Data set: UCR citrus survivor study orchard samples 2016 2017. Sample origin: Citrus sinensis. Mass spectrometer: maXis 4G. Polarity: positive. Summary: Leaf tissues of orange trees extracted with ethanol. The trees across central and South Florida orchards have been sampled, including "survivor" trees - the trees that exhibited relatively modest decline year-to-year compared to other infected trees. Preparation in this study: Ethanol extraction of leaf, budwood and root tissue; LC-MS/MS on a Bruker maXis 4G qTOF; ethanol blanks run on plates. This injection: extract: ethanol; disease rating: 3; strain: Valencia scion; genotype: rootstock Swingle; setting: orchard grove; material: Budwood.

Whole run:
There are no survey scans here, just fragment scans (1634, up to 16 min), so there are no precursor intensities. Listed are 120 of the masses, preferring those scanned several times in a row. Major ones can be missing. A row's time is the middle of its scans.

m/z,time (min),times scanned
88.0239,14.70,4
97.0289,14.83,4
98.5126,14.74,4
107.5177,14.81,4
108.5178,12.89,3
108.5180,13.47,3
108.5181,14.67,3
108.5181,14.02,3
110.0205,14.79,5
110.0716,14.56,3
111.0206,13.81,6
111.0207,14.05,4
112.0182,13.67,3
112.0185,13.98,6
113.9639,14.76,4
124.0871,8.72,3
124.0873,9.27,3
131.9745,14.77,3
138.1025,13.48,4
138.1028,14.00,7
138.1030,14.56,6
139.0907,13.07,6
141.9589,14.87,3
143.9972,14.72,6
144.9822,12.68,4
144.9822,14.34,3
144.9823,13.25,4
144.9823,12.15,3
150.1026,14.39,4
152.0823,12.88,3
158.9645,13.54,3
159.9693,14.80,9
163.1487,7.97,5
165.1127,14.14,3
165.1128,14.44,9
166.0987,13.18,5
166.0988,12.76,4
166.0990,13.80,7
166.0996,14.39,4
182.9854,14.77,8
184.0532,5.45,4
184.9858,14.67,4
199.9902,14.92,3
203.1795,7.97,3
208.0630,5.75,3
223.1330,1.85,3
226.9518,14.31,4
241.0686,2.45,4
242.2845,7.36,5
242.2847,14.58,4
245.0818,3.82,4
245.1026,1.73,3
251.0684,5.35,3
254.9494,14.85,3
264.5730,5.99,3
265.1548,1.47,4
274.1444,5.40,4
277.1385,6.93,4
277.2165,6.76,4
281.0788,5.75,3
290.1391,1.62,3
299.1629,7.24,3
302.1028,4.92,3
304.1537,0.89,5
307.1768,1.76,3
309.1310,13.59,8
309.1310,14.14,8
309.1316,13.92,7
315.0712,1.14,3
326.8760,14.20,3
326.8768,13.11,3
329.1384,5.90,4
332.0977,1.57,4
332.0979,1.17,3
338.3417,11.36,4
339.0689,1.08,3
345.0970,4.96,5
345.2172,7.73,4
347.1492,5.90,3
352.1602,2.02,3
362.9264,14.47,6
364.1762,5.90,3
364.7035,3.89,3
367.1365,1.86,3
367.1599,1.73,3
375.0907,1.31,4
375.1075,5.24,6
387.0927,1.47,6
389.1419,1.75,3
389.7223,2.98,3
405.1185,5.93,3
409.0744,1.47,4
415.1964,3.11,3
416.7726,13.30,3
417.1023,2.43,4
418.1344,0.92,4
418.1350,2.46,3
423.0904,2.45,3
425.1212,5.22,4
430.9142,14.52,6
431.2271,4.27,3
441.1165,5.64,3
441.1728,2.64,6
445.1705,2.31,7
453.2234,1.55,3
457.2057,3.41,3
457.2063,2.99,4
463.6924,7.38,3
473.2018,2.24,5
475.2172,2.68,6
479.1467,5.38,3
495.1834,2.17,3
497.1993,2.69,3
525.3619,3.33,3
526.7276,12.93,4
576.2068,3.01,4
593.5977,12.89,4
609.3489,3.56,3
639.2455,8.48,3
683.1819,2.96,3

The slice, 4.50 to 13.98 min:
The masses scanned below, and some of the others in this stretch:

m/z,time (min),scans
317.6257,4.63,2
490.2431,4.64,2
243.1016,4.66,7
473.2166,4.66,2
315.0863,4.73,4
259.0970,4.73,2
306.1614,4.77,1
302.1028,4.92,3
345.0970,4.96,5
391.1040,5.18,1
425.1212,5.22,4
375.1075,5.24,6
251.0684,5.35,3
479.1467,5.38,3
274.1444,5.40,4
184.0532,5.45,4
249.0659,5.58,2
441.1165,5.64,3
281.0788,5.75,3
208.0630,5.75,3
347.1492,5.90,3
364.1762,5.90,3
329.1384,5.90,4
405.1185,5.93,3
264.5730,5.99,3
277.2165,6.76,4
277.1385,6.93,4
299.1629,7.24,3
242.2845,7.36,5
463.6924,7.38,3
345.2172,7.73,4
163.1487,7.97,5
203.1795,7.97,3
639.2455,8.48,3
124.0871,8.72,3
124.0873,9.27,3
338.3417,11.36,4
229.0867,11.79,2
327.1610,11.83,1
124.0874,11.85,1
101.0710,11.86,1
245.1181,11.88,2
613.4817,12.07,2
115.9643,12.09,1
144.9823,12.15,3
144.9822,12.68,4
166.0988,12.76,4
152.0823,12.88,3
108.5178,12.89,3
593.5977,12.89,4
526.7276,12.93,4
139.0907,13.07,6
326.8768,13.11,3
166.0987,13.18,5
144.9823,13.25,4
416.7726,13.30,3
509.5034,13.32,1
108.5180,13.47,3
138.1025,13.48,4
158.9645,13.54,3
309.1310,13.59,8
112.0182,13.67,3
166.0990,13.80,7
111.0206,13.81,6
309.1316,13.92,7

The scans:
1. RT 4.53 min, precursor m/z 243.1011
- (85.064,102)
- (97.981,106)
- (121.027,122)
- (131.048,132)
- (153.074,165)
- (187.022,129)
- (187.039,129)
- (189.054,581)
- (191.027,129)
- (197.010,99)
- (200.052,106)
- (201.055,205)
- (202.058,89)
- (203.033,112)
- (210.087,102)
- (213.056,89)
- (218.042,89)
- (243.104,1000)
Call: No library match. Candidate ion formulas, none certain: C15H15O3+ 0.75. If C15H15O3+: assigned product ions: 213.056 C13H9O3+, 201.055 C12H9O3+, 189.054 C11H9O3+, 187.039 C11H7O3+, 131.048 C9H7O+, 121.027 C7H5O2+, 85.064 C5H9O+. Neutral losses: C3H6 to 201.055, C4H8 to 187.039.

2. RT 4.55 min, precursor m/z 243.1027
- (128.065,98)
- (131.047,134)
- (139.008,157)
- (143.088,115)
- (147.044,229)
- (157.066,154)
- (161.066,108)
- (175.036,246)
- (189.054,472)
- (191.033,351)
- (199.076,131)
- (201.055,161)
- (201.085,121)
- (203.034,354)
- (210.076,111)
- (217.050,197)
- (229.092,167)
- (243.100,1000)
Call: Ion formula probably C15H15O3+.

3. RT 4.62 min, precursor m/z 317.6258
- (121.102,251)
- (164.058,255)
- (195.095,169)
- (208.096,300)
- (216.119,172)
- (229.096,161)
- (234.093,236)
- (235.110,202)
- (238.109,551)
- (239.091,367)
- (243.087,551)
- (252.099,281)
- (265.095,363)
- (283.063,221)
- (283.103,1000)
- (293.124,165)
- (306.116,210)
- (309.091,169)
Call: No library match. No confident formula.

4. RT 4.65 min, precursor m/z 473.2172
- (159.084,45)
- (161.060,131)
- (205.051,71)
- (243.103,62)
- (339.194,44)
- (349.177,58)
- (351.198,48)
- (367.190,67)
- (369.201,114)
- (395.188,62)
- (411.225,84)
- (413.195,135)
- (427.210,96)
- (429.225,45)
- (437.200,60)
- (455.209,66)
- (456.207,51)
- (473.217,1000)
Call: Ion formula probably C26H33O8+.
Fragment ions:
- 473.217 precursor
- 455.209 C26H31O7+
- 429.225 C25H33O6+
- 427.210 C25H31O6+
- 413.195 C24H29O6+
- 367.190 C23H27O4+
- 351.198 C23H27O3+
- 349.177 C23H25O3+
- 339.194 C22H27O3+
- 243.103 C15H15O3+
- 161.060 C10H9O2+

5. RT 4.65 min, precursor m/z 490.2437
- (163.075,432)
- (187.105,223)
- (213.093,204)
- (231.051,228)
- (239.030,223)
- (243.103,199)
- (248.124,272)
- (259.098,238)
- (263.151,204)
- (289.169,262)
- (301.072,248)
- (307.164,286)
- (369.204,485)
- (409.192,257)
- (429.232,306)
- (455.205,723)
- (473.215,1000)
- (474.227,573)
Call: Ion formula probably C26H36NO8+. A better scan would help confirm this.
Fragment ions:
- 473.215 C26H33O8+
- 455.205 C26H31O7+
- 369.204 C23H29O4+
- 301.072 C16H13O6+
- 231.051 C9H11O7+
- 163.075 C10H11O2+

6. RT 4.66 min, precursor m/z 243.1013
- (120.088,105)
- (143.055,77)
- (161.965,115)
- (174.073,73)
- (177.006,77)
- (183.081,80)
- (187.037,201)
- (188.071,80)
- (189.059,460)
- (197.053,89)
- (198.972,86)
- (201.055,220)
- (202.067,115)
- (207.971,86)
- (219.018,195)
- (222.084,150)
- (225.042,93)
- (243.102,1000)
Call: Ion formula probably C15H15O3+.

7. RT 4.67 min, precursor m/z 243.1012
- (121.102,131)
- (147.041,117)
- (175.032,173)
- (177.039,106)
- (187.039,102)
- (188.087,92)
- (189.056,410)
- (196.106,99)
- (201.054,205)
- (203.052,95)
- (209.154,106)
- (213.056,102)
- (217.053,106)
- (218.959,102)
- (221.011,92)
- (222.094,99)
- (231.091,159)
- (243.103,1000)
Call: Ion formula probably C15H15O3+.

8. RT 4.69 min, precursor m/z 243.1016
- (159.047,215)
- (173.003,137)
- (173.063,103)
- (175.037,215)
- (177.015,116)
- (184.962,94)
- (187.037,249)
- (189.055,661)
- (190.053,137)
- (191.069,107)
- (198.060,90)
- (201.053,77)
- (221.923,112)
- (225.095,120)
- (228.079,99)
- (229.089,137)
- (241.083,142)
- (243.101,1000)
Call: Ion formula C15H15O3+; adduct and structure open.

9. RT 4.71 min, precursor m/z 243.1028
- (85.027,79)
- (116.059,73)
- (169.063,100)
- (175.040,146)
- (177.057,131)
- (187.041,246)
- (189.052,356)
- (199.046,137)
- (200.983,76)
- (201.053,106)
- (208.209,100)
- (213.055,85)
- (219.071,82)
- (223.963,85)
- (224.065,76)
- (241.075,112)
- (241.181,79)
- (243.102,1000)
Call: Ion formula probably C15H15O3+.

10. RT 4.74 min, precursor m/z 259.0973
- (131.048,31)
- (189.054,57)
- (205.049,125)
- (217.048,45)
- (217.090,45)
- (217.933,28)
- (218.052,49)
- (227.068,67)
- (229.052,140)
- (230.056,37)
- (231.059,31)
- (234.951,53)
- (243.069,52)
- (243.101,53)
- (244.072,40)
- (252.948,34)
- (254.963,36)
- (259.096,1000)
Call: Ion C15H15O4+, likely [M+H]+ of C15H14O4; structure open.

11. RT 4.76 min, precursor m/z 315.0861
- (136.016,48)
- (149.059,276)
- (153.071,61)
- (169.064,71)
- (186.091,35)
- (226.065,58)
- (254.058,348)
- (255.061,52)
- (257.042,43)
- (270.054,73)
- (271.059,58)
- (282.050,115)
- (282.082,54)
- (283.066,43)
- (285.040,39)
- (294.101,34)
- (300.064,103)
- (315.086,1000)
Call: Ion C17H15O6+, likely [M+H]+ of C17H14O6; structure open.
Fragment ions:
- 315.086 precursor
- 285.040 C15H9O6+
- 271.059 C15H11O5+
- 257.042 C14H9O5+
- 169.064 C12H9O+
- 153.071 C12H9+
- 149.059 C9H9O2+

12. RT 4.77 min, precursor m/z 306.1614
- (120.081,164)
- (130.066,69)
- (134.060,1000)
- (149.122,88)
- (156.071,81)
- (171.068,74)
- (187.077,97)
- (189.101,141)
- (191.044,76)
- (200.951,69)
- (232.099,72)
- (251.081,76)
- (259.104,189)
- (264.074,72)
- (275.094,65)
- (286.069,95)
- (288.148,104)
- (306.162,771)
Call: Ion C19H20N3O+, likely [M+H]+ of C19H19N3O; structure open. A better scan would help confirm this.
Fragment ions:
- 306.162 precursor
- 288.148 C19H18N3+
- 189.101 C11H13N2O+
- 134.060 C8H8NO+
- 130.066 C9H8N+
- 120.081 C8H10N+

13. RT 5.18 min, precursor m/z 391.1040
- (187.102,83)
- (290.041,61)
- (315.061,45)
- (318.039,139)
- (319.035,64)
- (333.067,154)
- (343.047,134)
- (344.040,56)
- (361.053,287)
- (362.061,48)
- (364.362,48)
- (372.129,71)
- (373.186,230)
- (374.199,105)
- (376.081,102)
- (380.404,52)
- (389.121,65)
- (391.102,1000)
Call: Ion formula probably C19H19O9+. A better scan would help confirm this.

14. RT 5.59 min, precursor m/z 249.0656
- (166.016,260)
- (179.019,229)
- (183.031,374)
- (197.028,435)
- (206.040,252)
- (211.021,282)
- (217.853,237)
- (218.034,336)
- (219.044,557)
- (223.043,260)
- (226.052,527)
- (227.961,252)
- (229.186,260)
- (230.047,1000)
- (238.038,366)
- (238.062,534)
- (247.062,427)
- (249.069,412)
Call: Ion formula probably C15H9N2O2+. Much of the strong signal is not assigned to this ion.

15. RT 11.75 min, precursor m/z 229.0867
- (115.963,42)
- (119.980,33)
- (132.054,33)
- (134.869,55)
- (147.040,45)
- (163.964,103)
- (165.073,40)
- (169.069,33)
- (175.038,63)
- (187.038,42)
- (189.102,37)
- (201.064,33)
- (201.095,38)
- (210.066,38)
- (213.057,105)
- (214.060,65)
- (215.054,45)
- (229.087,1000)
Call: Ion formula probably C14H13O3+.

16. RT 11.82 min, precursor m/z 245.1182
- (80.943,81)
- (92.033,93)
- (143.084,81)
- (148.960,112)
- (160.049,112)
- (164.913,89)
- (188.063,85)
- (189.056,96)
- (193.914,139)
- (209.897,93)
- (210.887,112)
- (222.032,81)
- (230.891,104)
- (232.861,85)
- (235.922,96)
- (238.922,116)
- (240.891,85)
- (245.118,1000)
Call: Ion formula probably C15H17O3+. A better scan would help confirm this.

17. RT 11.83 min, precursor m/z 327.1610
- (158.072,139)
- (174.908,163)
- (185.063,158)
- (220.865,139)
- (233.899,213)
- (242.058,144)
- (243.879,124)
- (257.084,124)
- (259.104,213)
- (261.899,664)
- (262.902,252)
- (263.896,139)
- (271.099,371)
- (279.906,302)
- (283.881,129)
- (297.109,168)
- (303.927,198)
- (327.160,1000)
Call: Ion formula C20H23O4+; adduct and structure open. A better scan would help confirm this. Much of the strong signal is not assigned to this ion.

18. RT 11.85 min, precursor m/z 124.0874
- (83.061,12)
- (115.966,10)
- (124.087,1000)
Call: Ion formula probably C6H10N3+.
Fragment ions:
- 124.087 precursor
- 83.061 C4H7N2+

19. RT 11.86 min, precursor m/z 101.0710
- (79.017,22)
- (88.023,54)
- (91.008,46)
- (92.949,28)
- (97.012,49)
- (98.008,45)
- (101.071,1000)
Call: Ion formula probably C4H9N2O+. A better scan would help confirm this.

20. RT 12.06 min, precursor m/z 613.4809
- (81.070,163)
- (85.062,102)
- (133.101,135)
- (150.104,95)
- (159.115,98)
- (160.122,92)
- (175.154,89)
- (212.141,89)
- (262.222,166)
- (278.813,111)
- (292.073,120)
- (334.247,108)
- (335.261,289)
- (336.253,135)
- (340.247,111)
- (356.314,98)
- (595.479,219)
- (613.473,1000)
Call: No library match. No confident formula. By mass alone: 133.101 C10H13+, 81.070 C6H9+.

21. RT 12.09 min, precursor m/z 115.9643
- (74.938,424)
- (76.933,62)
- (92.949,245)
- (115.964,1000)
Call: Reads as inorganic or metal-containing ion. A better scan would help confirm this.

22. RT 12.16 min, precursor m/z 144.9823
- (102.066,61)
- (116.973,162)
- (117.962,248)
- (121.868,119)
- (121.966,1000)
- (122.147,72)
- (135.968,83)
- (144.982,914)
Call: Reads as inorganic or metal-containing ion.

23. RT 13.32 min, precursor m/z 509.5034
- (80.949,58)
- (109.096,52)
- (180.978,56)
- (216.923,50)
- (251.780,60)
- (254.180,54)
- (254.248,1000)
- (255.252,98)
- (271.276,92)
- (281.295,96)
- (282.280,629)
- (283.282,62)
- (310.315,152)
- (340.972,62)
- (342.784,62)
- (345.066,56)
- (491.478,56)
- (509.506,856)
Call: Ion C32H65N2O2+, likely [M+H]+ of C32H64N2O2; structure open. A better scan would help confirm this.
Fragment ions:
- 509.506 precursor
- 282.280 C18H36NO+
- 281.295 C18H37N2+
- 271.276 C16H35N2O+
- 254.248 C16H32NO+
Chance of each structure for C32H64N2O2 [M+H]+:
- N-[2-(tetradecanoylamino)ethyl]hexadecanamide, CCCCCCCCCCCCCCCC(=O)NCCNC(=O)CCCCCCCCCCCCC (45%)
- other (55%)

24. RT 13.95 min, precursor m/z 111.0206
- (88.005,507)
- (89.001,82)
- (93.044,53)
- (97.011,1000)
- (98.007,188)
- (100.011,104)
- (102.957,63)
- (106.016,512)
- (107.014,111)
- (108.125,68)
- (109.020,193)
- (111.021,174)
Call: Ion formula probably C2H8O3P+. A better scan would help confirm this. Much of the strong signal is not assigned to this ion.

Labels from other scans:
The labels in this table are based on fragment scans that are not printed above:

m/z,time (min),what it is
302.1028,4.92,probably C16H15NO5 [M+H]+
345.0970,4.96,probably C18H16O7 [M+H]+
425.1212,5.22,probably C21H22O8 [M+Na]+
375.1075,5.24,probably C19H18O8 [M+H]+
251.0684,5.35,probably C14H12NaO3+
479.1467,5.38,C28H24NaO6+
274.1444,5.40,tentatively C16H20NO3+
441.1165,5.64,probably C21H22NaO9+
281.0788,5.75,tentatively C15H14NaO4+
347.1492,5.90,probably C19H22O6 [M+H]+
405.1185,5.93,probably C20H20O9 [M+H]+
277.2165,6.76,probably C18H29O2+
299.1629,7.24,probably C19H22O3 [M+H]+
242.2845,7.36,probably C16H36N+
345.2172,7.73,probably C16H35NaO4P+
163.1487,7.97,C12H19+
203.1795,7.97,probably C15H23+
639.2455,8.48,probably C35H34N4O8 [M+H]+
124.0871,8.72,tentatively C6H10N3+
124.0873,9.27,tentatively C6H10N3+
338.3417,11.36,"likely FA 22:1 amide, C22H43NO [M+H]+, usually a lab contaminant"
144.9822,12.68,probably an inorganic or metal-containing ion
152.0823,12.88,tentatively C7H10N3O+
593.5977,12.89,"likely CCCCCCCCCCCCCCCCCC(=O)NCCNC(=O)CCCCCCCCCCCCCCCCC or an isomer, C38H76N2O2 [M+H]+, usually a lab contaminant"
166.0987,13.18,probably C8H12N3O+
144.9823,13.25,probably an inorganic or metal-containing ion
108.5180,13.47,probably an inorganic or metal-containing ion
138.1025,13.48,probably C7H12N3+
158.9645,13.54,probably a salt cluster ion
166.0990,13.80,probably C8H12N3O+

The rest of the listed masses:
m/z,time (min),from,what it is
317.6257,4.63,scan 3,no label
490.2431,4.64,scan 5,tentatively C26H36NO8+
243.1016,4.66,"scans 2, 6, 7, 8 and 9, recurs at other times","tentatively C15H15O3+ (perhaps background, or a peak's tail)"
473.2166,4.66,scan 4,tentatively C26H33O8+
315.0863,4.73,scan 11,probably C17H14O6 [M+H]+
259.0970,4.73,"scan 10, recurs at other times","probably C15H14O4 [M+H]+ (perhaps background, or a peak's tail)"
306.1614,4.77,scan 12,probably C19H19N3O [M+H]+
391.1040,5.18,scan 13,tentatively C19H19O9+
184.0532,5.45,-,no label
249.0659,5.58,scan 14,tentatively C15H9N2O2+ (the spectrum may be mixed)
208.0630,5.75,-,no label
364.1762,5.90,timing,probably [M+NH4]+ of the molecule that gives 347.1492 (C19H22O6)
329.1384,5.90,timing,probably [M+H-H2O]+ of the molecule that gives 347.1492 (C19H22O6)
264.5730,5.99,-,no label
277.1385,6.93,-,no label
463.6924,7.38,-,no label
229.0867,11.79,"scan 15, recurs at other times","tentatively C14H13O3+ (perhaps background, or a peak's tail)"
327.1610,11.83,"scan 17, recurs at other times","probably C20H23O4+ (the spectrum may be mixed) (perhaps background, or a peak's tail)"
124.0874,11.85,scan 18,tentatively C6H10N3+
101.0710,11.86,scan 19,tentatively C4H9N2O+
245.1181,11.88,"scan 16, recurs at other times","tentatively C15H17O3+ (perhaps background, or a peak's tail)"
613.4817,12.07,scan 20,no label
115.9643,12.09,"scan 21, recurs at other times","probably an inorganic or metal-containing ion (perhaps background, or a peak's tail)"
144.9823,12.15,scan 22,probably an inorganic or metal-containing ion
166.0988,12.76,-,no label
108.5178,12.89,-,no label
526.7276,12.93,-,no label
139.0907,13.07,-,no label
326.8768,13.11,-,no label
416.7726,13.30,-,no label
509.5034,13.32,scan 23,probably C32H64N2O2 [M+H]+
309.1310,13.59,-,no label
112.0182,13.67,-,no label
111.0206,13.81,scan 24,tentatively C2H8O3P+ (the spectrum may be mixed)
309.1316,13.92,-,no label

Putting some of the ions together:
- At 5.90 min, 3 masses probably come from one molecule, C19H22O6: 347.1492 [M+H]+, 364.1762 [M+NH4]+ and 329.1384 [M+H-H2O]+.